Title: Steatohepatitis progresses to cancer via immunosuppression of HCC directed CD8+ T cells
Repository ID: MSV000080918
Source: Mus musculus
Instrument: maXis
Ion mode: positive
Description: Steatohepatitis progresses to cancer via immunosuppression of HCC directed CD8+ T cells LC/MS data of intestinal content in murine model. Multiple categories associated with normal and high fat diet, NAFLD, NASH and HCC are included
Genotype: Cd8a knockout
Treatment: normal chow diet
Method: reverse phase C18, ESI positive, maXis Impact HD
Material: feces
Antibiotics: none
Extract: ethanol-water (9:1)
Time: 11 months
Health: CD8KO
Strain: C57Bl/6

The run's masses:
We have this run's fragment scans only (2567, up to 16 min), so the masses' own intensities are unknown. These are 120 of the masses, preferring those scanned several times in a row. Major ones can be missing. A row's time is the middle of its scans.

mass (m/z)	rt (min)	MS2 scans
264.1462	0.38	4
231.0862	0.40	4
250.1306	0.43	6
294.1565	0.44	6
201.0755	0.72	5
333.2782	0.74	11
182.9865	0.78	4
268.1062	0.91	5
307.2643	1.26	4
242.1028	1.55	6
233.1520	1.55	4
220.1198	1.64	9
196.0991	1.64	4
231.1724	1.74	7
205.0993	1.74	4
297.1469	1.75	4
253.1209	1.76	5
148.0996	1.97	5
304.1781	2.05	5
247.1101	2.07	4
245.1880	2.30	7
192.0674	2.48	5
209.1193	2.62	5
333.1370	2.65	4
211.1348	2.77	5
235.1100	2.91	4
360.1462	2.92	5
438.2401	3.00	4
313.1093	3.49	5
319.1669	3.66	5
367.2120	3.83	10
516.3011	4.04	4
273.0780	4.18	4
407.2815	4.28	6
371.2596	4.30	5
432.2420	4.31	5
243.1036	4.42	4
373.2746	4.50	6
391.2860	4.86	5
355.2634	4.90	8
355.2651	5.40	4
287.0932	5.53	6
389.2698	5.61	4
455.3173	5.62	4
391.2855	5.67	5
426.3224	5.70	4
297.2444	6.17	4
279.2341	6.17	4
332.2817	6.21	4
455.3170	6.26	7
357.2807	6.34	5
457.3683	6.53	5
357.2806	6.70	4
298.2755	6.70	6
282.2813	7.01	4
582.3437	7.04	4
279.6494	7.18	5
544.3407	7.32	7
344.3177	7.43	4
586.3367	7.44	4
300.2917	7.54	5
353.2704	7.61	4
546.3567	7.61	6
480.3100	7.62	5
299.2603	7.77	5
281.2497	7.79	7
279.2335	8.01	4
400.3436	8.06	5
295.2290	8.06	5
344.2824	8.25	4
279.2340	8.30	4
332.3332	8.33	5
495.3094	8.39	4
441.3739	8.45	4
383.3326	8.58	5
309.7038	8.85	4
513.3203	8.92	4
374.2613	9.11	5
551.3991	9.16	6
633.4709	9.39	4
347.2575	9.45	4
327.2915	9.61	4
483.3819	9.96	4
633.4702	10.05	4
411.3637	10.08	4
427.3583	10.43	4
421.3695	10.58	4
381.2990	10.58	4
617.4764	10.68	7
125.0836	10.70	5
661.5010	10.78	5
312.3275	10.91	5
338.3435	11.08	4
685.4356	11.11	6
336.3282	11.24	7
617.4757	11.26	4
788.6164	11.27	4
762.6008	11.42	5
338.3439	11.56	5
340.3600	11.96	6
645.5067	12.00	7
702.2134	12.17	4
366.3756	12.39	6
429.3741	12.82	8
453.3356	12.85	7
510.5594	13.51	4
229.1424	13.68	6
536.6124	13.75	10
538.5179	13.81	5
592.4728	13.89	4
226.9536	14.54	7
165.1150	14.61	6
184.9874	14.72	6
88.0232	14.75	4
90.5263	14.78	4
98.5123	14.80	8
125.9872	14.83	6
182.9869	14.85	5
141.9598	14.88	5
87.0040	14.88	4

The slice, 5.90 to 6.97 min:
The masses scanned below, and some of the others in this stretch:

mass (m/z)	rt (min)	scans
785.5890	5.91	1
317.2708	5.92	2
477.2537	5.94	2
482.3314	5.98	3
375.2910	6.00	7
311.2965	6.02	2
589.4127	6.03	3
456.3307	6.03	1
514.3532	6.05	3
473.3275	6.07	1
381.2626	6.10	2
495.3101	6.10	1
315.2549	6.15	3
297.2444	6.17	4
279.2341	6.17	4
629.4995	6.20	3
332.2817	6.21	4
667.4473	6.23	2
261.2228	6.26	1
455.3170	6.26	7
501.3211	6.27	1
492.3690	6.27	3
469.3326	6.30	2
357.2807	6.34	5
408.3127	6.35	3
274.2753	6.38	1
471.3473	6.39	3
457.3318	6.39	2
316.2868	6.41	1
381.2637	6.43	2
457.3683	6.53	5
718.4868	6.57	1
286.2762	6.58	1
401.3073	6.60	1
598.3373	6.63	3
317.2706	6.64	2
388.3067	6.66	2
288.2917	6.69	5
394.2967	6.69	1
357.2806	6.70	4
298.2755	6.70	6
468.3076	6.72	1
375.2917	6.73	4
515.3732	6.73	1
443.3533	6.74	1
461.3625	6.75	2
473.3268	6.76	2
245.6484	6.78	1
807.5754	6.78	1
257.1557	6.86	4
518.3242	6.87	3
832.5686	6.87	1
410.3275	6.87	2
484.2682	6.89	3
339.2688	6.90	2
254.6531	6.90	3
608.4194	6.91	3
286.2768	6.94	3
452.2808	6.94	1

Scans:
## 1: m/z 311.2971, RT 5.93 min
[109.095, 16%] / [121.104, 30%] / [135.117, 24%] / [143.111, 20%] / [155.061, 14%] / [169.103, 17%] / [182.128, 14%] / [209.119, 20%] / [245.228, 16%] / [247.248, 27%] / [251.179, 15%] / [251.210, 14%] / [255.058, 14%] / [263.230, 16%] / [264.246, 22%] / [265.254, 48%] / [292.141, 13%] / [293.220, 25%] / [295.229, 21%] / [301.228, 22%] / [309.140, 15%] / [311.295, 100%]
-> Ion formula probably C20H39O2+. This scan alone may not settle the call. Some main peaks are unassigned, so the spectrum may be mixed.

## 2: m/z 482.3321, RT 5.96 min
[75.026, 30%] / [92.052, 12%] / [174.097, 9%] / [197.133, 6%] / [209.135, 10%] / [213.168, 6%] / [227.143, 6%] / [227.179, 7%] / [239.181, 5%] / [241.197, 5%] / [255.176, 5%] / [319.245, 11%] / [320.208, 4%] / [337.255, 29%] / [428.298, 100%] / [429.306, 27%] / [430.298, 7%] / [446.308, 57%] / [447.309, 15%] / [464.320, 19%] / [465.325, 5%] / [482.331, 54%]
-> [M+H]+ of C27H47NO4S; a weak lead is CSCCNC(=O)CCC(C)C1CCC2C3C(O)CC4CC(O)CCC4(C)C3CC(O)C12C or something close to it. Likely class: Steroids and steroid derivatives.
Candidates for C27H47NO4S [M+H]+, with the chance of each: CSCCNC(=O)CCC(C)C1CCC2C3C(O)CC4CC(O)CCC4(C)C3CC(O)C12C, p=41%; CSCCNC(=O)CCC(C)C1CCC2C3C(O)C(O)C4CC(O)CCC4(C)C3CCC12C, p=12%; none of these, p=47%
Fragment ions: 75.026 = C3H7S+; 92.052 = C3H10NS+; 174.097 = C8H16NOS+; 197.133 = C15H17+; 213.168 = C13H25S+; 227.143 = C16H19O+; 227.179 = C17H23+; 239.181 = C18H23+; 241.197 = C18H25+; 255.176 = C18H23O+; 320.208 = C19H30NOS+; 428.298 = C27H42NOS+ loss of 3 H2O; 429.306 = C24H45O4S+ loss of C3H3N; 430.298 = C23H44NO4S+ loss of C4H4; 446.308 = C27H44NO2S+ loss of 2 H2O; 464.320 = C27H46NO3S+ loss of H2O; 482.331 = C27H48NO4S+ precursor

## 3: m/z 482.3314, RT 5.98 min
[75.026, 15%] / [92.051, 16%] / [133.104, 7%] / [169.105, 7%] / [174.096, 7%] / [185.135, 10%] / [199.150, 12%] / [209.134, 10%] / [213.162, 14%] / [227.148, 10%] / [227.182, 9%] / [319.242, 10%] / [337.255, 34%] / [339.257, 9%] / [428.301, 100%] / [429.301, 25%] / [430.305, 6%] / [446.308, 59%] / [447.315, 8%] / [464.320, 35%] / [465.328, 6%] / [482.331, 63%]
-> [M+H]+ of C27H47NO4S; a weak lead is CSCCNC(=O)CCC(C)C1CCC2C3C(O)CC4CC(O)CCC4(C)C3CC(O)C12C or something close to it. Likely class: Steroids and steroid derivatives.
Candidates for C27H47NO4S [M+H]+, with the chance of each: CSCCNC(=O)CCC(C)C1CCC2C3C(O)CC4CC(O)CCC4(C)C3CC(O)C12C, p=41%; CSCCNC(=O)CCC(C)C1CCC2C3C(O)C(O)C4CC(O)CCC4(C)C3CCC12C, p=12%; none of these, p=47%
Fragment ions: 75.026 = C3H7S+; 92.051 = C6H6N+; 133.104 = C7H17S+; 169.105 = C10H17S+; 174.096 = C8H16NOS+; 209.134 = C16H17+; 227.148 = C13H23OS+; 319.242 = C24H31+; 428.301 = C27H42NOS+ loss of 3 H2O; 429.301 = C24H45O4S+ loss of C3H3N; 446.308 = C27H44NO2S+ loss of 2 H2O; 464.320 = C27H46NO3S+ loss of H2O; 482.331 = C27H48NO4S+ precursor

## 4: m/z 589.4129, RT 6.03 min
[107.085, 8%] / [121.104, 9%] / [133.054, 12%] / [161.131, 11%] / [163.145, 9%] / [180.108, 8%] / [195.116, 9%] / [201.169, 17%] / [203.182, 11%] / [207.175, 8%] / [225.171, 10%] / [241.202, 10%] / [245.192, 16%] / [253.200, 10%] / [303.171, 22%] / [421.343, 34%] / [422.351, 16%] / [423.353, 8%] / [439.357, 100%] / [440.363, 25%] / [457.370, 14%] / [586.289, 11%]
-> Ion formula probably C35H57O7+.
Fragment ions: 107.085 = C8H11+; 195.116 = C15H15+; 203.182 = C15H23+; 207.175 = C14H23O+; 245.192 = C17H25O+; 423.353 = C26H47O4+; 439.357 = C30H47O2+; 457.370 = C30H49O3+

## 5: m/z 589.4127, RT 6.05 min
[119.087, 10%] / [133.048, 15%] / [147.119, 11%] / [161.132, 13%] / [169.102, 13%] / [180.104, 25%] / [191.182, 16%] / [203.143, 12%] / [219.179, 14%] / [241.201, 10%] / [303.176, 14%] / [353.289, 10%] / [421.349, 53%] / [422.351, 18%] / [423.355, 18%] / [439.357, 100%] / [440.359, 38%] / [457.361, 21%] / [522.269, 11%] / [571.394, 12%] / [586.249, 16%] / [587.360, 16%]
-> Ion formula probably C35H57O7+.
Fragment ions: 119.087 = C9H11+; 147.119 = C11H15+; 161.132 = C12H17+; 169.102 = C13H13+; 191.182 = C14H23+; 203.143 = C14H19O+; 303.176 = C22H23O+; 353.289 = C25H37O+; 421.349 = C30H45O+; 439.357 = C30H47O2+

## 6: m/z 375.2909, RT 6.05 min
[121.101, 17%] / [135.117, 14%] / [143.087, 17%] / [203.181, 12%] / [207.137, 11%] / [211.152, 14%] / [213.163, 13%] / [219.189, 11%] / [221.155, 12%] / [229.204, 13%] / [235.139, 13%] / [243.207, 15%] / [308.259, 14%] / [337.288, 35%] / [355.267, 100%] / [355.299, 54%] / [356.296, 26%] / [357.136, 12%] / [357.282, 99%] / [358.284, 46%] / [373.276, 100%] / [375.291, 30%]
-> Composition C24H39O3+; not identified further.

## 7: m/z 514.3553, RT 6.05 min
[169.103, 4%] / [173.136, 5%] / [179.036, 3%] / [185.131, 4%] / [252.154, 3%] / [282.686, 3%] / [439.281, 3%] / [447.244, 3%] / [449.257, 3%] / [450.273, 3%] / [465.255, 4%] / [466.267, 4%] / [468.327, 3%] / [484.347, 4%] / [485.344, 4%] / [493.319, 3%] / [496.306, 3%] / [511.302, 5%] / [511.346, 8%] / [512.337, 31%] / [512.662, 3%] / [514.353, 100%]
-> Ion formula probably C31H48NO5+. Another ion of the same compound would help confirm this.

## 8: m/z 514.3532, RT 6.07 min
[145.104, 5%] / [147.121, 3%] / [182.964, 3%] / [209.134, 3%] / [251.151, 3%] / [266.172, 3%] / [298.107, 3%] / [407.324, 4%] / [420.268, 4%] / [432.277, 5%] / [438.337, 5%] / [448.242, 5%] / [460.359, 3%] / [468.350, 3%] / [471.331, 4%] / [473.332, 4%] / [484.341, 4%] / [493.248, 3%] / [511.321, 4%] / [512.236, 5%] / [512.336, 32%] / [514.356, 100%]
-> Ion formula probably C31H48NO5+. Another ion of the same compound would help confirm this.

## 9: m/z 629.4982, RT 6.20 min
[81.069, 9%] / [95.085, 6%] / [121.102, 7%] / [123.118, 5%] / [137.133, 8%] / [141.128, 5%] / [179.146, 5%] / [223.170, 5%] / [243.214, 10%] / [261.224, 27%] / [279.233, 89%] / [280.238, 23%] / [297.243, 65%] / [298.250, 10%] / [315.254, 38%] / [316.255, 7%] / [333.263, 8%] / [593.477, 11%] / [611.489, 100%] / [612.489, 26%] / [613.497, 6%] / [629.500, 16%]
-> Composition C36H69O8+; not identified further.
Fragment ions: 81.069 = C6H9+; 95.085 = C7H11+; 121.102 = C9H13+; 123.118 = C9H15+; 137.133 = C10H17+; 141.128 = C9H17O+; 179.146 = C12H19O+; 223.170 = C14H23O2+; 243.214 = C18H27+; 261.224 = C18H29O+; 279.233 = C18H31O2+; 297.243 = C18H33O3+; 315.254 = C18H35O4+; 593.477 = C36H65O6+ loss of 2 H2O; 611.489 = C36H67O7+ loss of H2O; 629.500 = C36H69O8+ precursor

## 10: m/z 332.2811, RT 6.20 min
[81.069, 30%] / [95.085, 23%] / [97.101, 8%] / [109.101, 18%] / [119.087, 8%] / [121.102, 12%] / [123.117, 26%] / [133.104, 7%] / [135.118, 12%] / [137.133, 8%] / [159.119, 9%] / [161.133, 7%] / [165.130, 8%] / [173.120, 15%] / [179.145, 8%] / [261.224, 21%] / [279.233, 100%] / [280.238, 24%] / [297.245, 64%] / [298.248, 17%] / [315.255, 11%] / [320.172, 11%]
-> Ion C18H38NO4+, likely [M+NH4]+ of C18H34O4; structure open.
Fragment ions: 81.069 = C6H9+; 95.085 = C7H11+; 97.101 = C7H13+; 109.101 = C8H13+; 119.087 = C9H11+; 121.102 = C9H13+; 123.117 = C9H15+; 135.118 = C10H15+; 137.133 = C10H17+; 159.119 = C12H15+; 161.133 = C12H17+; 165.130 = C11H17O+; 173.120 = C9H17O3+; 179.145 = C12H19O+; 261.224 = C18H29O+; 279.233 = C18H31O2+ loss of 2 H2O + NH3; 297.245 = C18H33O3+ loss of H2O + NH3; 315.255 = C18H35O4+ loss of NH3

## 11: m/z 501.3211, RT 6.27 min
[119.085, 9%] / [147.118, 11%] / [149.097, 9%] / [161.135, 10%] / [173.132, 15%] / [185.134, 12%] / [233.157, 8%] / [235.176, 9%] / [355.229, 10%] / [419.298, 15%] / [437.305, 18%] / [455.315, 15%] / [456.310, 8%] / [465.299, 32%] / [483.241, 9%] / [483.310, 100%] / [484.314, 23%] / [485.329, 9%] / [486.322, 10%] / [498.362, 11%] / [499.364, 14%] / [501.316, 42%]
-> Composition C30H45O6+; not identified further.
Fragment ions: 119.085 = C9H11+; 147.118 = C11H15+; 149.097 = C10H13O+; 161.135 = C12H17+; 173.132 = C13H17+; 185.134 = C14H17+; 233.157 = C15H21O2+; 355.229 = C23H31O3+; 419.298 = C29H39O2+; 437.305 = C29H41O3+ loss of CH2O2 + H2O; 455.315 = C29H43O4+ loss of CH2O2; 465.299 = C30H41O4+ loss of 2 H2O; 483.310 = C30H43O5+ loss of H2O

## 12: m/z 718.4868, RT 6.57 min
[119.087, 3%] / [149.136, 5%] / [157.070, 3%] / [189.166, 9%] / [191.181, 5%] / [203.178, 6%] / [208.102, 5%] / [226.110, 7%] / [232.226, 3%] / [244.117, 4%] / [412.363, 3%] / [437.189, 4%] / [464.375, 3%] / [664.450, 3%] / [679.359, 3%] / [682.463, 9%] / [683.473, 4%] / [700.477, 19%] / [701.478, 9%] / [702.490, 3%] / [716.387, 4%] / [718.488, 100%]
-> Best formula C41H60FN7O3 as [M+H]+; not identified further.
Fragment ions: 149.136 = C8H18FO+; 203.178 = C10H23N2O2+; 664.450 = C41H55FN7+ loss of 3 H2O; 682.463 = C41H57FN7O+ loss of 2 H2O; 683.473 = C41H59N6O3+ loss of H2FN; 700.477 = C41H59FN7O2+ loss of H2O; 718.488 = C41H61FN7O3+ precursor

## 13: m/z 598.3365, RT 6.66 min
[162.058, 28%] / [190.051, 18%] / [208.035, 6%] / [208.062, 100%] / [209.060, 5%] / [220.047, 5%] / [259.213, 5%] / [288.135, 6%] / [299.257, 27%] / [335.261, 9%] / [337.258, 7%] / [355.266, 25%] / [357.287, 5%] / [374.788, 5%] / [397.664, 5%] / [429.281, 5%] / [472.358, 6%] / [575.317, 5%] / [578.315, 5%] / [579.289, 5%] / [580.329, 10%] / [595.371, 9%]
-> Candidate ion formulas, none certain: C27H53NO11P+ 0.46; C34H48NO8+ 0.35; C32H49NNaO8+ 0.11.

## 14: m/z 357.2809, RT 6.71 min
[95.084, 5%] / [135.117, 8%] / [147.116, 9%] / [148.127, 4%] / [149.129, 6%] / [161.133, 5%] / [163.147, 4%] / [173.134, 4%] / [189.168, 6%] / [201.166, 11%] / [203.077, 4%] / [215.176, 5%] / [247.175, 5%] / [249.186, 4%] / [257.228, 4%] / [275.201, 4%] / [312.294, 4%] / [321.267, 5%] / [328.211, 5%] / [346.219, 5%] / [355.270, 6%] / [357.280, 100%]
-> Ion formula probably C24H37O2+.

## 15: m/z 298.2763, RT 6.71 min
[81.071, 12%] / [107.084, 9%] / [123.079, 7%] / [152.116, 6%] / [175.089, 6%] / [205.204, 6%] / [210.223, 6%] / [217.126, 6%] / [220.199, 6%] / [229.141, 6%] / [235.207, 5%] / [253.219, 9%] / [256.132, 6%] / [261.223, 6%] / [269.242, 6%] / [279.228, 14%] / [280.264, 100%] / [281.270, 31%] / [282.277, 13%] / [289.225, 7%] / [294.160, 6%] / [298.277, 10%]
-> Ion C18H36NO2+, likely [M+H]+ of C18H35NO2; structure open.
Fragment ions: 81.071 = C6H9+; 210.223 = C14H28N+ loss of C4H8O2; 235.207 = C16H27O+; 253.219 = C16H29O2+ loss of C2H7N; 280.264 = C18H34NO+ loss of H2O; 298.277 = C18H36NO2+ precursor

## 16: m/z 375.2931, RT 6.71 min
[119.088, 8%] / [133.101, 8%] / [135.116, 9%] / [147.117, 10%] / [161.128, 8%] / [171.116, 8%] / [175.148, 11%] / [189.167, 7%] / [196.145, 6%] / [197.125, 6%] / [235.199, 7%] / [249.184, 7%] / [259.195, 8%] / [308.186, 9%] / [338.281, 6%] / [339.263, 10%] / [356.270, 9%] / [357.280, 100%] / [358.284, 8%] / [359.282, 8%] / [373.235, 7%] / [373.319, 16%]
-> Ion formula probably C24H39O3+. Likely class: Steroids and steroid derivatives.
Fragment ions: 119.088 = C9H11+; 133.101 = C10H13+; 135.116 = C10H15+; 147.117 = C11H15+; 171.116 = C13H15+; 175.148 = C13H19+; 249.184 = C16H25O2+; 357.280 = C24H37O2+ loss of H2O

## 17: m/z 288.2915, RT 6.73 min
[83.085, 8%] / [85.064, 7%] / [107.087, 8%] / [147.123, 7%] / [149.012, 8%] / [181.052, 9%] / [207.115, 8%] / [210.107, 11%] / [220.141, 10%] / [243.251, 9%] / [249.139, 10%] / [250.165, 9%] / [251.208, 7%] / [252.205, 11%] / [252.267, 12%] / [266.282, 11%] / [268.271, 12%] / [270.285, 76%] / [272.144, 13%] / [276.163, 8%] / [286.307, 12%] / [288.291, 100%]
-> Ion formula probably C17H38NO2+. Some main peaks are unassigned, so the spectrum may be mixed.

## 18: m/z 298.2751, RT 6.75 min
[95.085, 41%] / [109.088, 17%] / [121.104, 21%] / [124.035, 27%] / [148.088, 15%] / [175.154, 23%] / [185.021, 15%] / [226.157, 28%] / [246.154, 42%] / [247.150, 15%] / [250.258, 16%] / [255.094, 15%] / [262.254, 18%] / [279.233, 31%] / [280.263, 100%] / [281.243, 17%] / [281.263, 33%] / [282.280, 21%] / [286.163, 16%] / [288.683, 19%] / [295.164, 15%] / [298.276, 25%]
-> Composition C18H36NO2+; not identified further. Some main peaks are unassigned, so the spectrum may be mixed.

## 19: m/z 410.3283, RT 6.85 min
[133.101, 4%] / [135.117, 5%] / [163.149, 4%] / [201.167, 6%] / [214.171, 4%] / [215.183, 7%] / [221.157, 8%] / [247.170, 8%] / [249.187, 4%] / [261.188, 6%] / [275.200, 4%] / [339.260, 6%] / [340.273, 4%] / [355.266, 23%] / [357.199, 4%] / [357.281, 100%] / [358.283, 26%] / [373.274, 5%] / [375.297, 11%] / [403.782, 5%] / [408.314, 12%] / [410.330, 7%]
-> [M+NH4]+ of C24H40O4; probably ChenoDeoxyCholic acid, CC(CCC(=O)O)C1CCC2C3C(O)CC4CC(O)CCC4(C)C3CCC12C or a near isomer. Likely class: Steroids and steroid derivatives.
Fragment ions: 133.101 = C10H13+; 135.117 = C10H15+; 201.167 = C15H21+; 215.183 = C16H23+; 221.157 = C14H21O2+; 249.187 = C16H25O2+; 357.281 = C24H37O2+ loss of 2 H2O + NH3; 410.330 = C24H44NO4+ precursor

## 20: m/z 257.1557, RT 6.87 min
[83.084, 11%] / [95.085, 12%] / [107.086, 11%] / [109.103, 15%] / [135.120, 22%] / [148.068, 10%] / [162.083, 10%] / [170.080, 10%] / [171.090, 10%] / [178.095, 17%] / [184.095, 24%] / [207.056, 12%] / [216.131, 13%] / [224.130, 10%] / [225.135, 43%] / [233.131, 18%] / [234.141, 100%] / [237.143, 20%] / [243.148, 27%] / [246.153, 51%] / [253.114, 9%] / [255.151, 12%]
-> Fragments with one fitting formula: 109.103 C8H13+, 83.084 C6H11+.

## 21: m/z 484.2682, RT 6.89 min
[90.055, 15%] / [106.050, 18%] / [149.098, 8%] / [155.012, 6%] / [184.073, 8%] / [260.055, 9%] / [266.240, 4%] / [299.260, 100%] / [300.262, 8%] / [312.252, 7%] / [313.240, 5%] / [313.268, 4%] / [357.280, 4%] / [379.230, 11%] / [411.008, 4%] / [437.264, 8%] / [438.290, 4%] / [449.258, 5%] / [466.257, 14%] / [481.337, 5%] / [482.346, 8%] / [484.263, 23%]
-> Tentatively the lipid LPS 15:0 (C21H42NO9P, [M+H]+).
Fragment ions: 90.055 = C3H8NO2+; 106.050 = C3H8NO3+; 149.098 = C10H13O+; 155.012 = C3H8O5P+; 184.073 = C5H15NO4P+; 299.260 = C18H35O3+; 312.252 = C18H34NO3+; 313.240 = C18H33O4+; 379.230 = C18H36O6P+; 466.257 = C21H41NO8P+ loss of H2O

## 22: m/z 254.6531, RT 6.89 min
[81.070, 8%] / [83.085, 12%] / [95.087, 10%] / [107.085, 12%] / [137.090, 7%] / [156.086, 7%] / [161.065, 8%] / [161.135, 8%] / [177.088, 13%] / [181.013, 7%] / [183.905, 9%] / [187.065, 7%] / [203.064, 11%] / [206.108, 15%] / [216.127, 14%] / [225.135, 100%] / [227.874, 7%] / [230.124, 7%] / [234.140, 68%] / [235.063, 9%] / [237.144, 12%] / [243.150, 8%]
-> No annotation.

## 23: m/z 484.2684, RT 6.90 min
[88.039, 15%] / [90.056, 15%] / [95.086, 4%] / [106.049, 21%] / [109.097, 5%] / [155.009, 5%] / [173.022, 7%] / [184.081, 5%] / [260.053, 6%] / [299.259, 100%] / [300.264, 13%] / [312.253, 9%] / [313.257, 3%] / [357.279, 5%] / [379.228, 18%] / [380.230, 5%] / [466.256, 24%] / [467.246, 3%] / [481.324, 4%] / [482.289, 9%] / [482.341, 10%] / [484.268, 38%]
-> Tentatively the lipid LPS 15:0 (C21H42NO9P, [M+H]+).
Fragment ions: 88.039 = C3H6NO2+; 90.056 = C3H8NO2+; 106.049 = C3H8NO3+; 173.022 = C3H10O6P+; 184.081 = C5H14NO6+; 299.259 = C18H35O3+; 312.253 = C18H34NO3+; 379.228 = C18H36O6P+; 466.256 = C21H41NO8P+ loss of H2O; 484.268 = C21H43NO9P+ precursor

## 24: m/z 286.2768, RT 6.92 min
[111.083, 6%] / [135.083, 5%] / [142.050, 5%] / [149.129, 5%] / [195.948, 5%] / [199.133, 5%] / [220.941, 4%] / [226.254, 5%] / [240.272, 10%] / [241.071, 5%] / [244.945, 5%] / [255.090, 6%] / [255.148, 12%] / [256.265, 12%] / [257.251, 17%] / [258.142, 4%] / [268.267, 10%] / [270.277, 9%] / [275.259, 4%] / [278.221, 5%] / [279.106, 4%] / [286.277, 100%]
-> Ion formula probably C17H36NO2+.

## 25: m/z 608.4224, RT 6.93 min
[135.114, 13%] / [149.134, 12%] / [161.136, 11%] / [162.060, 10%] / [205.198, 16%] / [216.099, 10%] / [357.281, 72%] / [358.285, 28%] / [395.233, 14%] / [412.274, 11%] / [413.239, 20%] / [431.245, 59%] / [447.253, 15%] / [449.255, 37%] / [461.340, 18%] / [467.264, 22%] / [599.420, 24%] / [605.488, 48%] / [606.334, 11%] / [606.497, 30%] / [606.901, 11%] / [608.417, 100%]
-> Fragments with one fitting formula: 149.134 C11H17+.

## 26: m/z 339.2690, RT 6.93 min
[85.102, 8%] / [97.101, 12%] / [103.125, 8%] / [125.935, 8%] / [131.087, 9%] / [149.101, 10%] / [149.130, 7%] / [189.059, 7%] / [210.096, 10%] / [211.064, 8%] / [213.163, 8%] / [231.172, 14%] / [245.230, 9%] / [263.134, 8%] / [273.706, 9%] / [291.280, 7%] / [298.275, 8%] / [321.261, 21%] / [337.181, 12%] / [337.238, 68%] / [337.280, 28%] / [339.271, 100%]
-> Ion formula probably C24H35O+. This scan alone may not settle the call.

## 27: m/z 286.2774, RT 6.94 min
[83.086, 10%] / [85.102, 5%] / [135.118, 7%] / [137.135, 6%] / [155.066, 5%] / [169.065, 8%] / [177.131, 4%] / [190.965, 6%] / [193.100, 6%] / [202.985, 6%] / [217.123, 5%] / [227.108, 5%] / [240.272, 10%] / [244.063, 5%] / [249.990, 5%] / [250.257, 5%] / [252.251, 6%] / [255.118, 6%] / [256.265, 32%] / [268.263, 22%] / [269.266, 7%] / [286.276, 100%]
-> Ion formula probably C17H36NO2+.

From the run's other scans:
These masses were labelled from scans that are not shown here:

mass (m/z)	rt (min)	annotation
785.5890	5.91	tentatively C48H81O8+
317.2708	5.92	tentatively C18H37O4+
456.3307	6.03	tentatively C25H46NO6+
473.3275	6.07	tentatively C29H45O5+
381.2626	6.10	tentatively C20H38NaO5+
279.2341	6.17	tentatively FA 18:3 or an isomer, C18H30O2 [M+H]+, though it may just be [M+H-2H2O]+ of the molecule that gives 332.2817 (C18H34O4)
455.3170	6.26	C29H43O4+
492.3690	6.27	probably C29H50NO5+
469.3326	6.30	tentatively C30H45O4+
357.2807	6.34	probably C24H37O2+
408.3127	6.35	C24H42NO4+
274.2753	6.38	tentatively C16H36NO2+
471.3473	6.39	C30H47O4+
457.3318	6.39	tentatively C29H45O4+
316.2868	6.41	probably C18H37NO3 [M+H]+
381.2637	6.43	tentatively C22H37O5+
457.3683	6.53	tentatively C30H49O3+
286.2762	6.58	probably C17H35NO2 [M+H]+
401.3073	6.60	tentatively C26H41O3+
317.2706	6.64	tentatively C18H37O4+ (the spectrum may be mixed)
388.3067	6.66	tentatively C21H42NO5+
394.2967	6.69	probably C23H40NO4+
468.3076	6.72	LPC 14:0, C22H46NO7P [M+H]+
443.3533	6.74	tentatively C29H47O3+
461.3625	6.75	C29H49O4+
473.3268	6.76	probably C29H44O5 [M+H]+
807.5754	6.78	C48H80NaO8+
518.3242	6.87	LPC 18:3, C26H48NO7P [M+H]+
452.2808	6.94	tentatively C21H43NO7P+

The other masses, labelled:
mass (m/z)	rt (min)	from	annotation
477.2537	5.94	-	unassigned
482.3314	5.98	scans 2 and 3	tentatively CSCCNC(=O)CCC(C)C1CCC2C3C(O)CC4CC(O)CCC4(C)C3CC(O)C12C or an isomer, C27H47NO4S [M+H]+
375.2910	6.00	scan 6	probably C24H39O3+
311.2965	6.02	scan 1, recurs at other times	tentatively C20H39O2+ (the spectrum may be mixed) (perhaps background, or a peak's tail)
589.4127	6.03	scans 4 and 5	tentatively C35H57O7+
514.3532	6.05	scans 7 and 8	tentatively C31H48NO5+
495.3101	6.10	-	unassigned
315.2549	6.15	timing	probably [M+H]+ of the molecule that gives 332.2817 (C18H34O4)
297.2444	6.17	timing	probably [M+H-H2O]+ of the molecule that gives 332.2817 (C18H34O4)
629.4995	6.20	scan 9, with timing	probably [2M+H]+ of the molecule that gives 332.2817 (C18H34O4)
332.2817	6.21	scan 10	probably C18H34O4 [M+NH4]+
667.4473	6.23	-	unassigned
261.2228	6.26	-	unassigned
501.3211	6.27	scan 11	C30H45O6+
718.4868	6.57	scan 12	probably C41H60FN7O3 [M+H]+
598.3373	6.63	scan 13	unassigned
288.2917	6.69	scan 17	tentatively C17H38NO2+ (the spectrum may be mixed)
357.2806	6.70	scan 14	tentatively C24H37O2+
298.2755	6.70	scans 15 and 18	probably C18H35NO2 [M+H]+
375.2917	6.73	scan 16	tentatively C24H39O3+
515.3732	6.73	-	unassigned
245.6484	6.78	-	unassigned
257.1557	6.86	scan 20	unassigned
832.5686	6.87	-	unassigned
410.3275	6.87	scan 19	likely ChenoDeoxyCholic acid or an isomer, C24H40O4 [M+NH4]+
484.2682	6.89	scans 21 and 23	tentatively LPS 15:0, C21H42NO9P [M+H]+
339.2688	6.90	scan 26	tentatively C24H35O+
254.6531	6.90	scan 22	unassigned
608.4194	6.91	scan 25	unassigned
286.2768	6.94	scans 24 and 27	tentatively C17H36NO2+

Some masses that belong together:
- At 6.21 min, 4 masses probably come from one molecule, C18H34O4: 332.2817 [M+NH4]+, 315.2549 [M+H]+, 297.2444 [M+H-H2O]+ and 629.4995 [2M+H]+.